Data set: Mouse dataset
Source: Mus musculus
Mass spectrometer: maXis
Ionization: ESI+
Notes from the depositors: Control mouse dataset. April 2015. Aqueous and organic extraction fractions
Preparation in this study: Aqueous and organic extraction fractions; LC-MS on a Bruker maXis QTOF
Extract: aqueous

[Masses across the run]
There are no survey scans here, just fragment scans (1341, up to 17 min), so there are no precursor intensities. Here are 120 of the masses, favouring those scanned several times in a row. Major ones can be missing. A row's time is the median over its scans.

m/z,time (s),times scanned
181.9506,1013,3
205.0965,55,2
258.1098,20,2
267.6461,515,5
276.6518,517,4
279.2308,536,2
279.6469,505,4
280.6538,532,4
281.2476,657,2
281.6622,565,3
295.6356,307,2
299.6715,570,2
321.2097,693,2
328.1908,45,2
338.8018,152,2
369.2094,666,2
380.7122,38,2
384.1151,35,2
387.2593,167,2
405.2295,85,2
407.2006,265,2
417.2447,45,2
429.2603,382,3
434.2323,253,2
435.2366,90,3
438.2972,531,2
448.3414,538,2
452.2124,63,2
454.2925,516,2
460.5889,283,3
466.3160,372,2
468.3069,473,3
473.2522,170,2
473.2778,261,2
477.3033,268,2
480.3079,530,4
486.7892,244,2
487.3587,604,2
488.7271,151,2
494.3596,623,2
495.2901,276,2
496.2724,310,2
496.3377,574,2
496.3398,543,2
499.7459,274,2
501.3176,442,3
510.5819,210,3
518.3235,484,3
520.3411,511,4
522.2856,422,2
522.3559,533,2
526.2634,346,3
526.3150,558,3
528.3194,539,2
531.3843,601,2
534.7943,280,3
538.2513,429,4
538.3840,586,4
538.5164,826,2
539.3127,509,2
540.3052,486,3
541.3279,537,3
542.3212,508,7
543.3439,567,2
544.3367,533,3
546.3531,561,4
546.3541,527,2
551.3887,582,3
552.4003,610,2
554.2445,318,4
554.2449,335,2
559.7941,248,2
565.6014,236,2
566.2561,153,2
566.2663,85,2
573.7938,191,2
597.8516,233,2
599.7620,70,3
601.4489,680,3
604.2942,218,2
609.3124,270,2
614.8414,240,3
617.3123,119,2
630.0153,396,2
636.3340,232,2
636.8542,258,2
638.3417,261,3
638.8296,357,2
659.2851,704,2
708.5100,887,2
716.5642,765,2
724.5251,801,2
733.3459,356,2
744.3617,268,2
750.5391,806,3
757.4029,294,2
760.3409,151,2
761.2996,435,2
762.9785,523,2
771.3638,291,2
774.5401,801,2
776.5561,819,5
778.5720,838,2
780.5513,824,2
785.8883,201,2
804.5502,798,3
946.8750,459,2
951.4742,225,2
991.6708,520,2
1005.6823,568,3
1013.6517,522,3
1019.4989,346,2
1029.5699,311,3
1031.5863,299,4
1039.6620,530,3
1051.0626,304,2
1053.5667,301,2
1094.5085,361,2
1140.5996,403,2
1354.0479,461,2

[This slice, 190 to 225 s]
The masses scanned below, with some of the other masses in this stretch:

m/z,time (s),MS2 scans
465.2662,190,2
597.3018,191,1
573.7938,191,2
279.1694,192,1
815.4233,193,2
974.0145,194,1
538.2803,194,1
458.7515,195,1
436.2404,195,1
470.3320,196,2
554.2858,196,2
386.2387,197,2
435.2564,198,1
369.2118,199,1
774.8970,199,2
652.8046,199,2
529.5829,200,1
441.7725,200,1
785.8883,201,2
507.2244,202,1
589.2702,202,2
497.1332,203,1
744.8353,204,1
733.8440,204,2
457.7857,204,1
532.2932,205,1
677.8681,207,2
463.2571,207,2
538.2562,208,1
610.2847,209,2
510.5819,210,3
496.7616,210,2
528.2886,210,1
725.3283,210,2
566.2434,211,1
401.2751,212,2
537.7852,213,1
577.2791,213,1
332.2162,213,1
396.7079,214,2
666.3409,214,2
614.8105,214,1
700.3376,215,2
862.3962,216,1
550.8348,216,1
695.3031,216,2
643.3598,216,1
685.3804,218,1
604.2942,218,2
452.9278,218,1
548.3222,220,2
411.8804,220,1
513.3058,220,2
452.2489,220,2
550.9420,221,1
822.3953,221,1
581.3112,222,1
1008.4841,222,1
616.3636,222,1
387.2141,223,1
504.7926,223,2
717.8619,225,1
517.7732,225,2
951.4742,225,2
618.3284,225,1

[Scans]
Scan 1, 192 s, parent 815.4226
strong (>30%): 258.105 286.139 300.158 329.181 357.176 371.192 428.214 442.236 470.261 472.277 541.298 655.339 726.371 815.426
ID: Best ion formula, uncertain: C34H59N10O13+. Confidence 0.69.

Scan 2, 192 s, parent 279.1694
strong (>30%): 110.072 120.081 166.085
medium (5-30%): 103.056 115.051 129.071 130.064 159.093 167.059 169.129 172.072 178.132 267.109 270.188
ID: Best ion formula, uncertain: C15H23N2O3+. Confidence 0.54.
Peak formulas, by exact mass: 166.085 = C9H12NO2+; 159.093 = C10H11N2+; 130.064 = C9H8N+; 129.071 = C10H9+; 115.051 = C4H7N2O2+

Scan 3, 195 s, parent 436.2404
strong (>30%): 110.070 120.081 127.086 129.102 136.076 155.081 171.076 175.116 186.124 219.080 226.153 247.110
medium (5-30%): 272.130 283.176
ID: Formula: undetermined. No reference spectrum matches.

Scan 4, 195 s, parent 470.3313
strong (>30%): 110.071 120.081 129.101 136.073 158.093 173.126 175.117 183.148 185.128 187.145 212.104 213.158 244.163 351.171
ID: Formula: undetermined. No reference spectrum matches.

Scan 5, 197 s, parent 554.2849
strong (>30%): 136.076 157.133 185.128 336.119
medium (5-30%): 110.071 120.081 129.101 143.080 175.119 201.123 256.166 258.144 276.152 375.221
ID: Formula: undetermined. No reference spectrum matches.

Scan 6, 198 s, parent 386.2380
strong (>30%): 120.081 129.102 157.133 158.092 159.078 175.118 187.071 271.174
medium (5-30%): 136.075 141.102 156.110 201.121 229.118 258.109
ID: Formula: undetermined. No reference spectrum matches.

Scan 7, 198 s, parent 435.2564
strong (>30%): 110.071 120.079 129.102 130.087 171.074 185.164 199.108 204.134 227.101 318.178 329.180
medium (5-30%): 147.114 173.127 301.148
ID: Formula: undetermined. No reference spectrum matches.

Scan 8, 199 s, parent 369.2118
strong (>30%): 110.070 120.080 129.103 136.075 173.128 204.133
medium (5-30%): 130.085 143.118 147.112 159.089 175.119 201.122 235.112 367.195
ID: Best ion formula, uncertain: C17H29N4O5+. Confidence 0.69.
Peak formulas, by exact mass: 204.133 = C8H18N3O3+; 201.122 = C9H17N2O3+; 175.119 = C6H15N4O2+; 173.128 = C8H17N2O2+; 147.112 = C6H15N2O2+; 143.118 = C7H15N2O+; 136.075 = C8H10NO+; 110.070 = C5H8N3+

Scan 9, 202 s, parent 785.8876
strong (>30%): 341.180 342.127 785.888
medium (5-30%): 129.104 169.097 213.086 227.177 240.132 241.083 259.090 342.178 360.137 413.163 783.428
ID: Formula: undetermined. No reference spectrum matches.

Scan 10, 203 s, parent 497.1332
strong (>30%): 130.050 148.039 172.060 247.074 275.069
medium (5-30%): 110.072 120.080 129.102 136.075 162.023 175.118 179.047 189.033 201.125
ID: Best ion formula, uncertain: C20H25N4O9S+. Confidence 0.65.
Peak formulas, by exact mass: 175.118 = C6H15N4O2+; 172.060 = C7H10NO4+; 162.023 = C5H8NO3S+; 148.039 = C8H6NO2+; 136.075 = C8H10NO+; 130.050 = C5H8NO3+; 110.072 = C5H8N3+

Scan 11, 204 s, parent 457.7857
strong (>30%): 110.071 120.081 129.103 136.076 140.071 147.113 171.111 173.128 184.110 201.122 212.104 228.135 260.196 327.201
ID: Formula: undetermined. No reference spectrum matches.

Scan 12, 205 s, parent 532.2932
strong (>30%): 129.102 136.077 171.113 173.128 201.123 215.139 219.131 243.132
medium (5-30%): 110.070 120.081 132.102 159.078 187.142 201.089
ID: Ion C23H42N5O9+, likely [M+H]+ of C23H41N5O9; structure open. This scan alone may not settle the call. Confidence 0.90.
Peak formulas, by exact mass: 215.139 = C10H19N2O3+; 201.123 = C9H17N2O3+; 173.128 = C8H17N2O2+; 171.113 = C8H15N2O2+; 159.078 = C6H11N2O3+; 136.077 = C8H10NO+; 132.102 = C6H14NO2+; 110.070 = C5H8N3+

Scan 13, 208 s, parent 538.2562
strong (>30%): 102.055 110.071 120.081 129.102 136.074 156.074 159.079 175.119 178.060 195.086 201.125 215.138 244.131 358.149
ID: Fragments with one fitting formula: 102.055 C4H8NO2+. Formula: undetermined. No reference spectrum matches.

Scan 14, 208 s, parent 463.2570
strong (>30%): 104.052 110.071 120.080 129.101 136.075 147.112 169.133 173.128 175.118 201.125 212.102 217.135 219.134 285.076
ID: Formula: undetermined. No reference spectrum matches.

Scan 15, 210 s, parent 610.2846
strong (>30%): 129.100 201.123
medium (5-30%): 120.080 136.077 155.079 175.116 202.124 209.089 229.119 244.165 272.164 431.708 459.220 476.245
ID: Formula: undetermined. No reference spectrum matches.

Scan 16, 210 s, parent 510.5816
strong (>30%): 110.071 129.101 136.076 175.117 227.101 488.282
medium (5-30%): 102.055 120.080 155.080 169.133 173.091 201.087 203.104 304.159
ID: Fragments with one fitting formula: 102.055 C4H8NO2+. Formula: undetermined. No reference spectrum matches.

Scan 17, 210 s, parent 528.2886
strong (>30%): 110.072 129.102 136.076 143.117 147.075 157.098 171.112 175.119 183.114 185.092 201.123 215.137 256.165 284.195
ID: Fragments with one fitting formula: 147.075 C5H11N2O3+. Formula: undetermined. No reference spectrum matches.

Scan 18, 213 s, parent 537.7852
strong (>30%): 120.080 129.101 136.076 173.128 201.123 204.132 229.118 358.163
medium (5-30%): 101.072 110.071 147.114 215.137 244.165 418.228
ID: Fragments with one fitting formula: 101.072 C4H9N2O+. Formula: undetermined. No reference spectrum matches.

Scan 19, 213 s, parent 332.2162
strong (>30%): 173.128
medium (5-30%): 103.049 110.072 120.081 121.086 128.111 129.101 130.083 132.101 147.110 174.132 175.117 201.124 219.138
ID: The ion is C15H30N3O5+. This scan alone may not settle the call. Confidence 0.92.
Chance of each structure for C15H29N3O5 [M+H]+: Thr-Val-Leu, CC(C)CC(NC(=O)C(NC(=O)C(N)C(C)O)C(C)C)C(=O)O 0.13; Ser-Ile-Ile, CCC(C)C(NC(=O)C(NC(=O)C(N)CO)C(C)CC)C(=O)O 0.10; Ser-Leu-Ile, CCC(C)C(NC(=O)C(CC(C)C)NC(=O)C(N)CO)C(=O)O 0.09; Ser-Leu-Leu, CC(C)CC(NC(=O)C(CC(C)C)NC(=O)C(N)CO)C(=O)O 0.08; Ser-Ile-Leu, CCC(C)C(NC(=O)C(N)CO)C(=O)NC(CC(C)C)C(=O)O 0.08; none of these 0.52
Peak formulas, by exact mass: 219.138 = C14H19O2+; 201.124 = C9H17N2O3+; 173.128 = C8H17N2O2+; 132.101 = C6H14NO2+; 121.086 = C5H13O3+; 110.072 = C5H8N3+; 103.049 = C3H7N2O2+

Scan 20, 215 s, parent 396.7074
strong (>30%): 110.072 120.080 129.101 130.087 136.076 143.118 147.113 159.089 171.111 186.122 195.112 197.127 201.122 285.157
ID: Fragments with one fitting formula: 130.087 C6H12NO2+. Formula: undetermined. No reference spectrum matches.

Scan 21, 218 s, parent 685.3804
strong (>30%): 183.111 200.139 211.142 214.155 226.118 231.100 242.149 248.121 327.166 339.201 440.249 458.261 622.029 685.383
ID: Formula: undetermined. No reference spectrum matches.

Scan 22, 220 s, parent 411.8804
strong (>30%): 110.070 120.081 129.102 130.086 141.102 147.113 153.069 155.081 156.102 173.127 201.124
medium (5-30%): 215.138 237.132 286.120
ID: Formula: undetermined. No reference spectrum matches.

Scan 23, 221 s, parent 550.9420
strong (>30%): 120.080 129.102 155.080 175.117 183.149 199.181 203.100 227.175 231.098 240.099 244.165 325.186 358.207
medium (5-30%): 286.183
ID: Formula: undetermined. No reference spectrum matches.

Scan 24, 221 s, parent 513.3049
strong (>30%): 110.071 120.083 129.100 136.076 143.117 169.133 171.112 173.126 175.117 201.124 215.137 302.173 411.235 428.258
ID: Formula: undetermined. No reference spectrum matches.

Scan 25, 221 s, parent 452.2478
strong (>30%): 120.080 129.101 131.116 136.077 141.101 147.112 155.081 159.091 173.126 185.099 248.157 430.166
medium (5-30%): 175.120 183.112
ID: Formula: undetermined. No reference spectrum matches.

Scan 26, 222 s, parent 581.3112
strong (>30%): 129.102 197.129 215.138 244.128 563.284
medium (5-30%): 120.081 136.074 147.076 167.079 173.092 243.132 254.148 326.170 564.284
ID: Neutral losses: NH3 to 564.284. Tentative formulas, best first: C32H45N4O4S+ 0.09. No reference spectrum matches.

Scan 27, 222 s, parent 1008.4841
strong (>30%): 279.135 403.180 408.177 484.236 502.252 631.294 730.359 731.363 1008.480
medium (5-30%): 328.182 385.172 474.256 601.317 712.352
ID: Best ion formula, uncertain: C45H70N9O17+. Confidence 0.69.

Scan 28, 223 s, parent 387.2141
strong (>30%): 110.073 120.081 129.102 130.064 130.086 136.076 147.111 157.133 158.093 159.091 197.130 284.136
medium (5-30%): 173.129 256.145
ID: Formula: undetermined. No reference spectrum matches.

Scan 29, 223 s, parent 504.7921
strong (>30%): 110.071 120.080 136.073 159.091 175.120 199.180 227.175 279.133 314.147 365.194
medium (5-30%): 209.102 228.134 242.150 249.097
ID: Formula: undetermined. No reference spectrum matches.

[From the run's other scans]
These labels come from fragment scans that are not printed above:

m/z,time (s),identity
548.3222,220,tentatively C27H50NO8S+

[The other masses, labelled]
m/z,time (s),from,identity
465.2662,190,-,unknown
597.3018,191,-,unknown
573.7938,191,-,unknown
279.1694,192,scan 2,tentatively C15H23N2O3+
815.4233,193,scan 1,tentatively C34H59N10O13+
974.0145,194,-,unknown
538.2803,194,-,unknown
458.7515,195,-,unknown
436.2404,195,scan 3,unknown
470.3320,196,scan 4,unknown
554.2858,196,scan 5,unknown
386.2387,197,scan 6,unknown
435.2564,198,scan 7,unknown
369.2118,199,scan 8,tentatively C17H29N4O5+
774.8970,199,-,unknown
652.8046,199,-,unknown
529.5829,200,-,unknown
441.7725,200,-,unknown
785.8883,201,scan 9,unknown
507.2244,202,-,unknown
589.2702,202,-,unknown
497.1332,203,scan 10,tentatively C20H25N4O9S+
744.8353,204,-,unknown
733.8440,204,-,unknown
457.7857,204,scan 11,unknown
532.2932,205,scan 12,probably C23H41N5O9 [M+H]+
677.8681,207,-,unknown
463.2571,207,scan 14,unknown
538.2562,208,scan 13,unknown
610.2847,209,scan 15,unknown
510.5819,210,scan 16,unknown
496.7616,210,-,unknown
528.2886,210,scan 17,unknown
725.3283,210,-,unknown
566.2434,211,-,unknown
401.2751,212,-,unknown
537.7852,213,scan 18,unknown
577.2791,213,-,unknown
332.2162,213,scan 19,probably C15H30N3O5+
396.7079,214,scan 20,unknown
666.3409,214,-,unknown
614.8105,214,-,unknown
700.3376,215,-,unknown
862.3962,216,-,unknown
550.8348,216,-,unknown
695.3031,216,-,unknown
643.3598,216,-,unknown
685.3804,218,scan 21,unknown
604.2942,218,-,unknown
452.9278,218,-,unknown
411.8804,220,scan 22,unknown
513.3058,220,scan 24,unknown
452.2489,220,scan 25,unknown
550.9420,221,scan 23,unknown
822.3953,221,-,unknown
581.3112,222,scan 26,unknown
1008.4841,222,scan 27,tentatively C45H70N9O17+
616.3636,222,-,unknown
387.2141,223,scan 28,unknown
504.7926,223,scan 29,unknown
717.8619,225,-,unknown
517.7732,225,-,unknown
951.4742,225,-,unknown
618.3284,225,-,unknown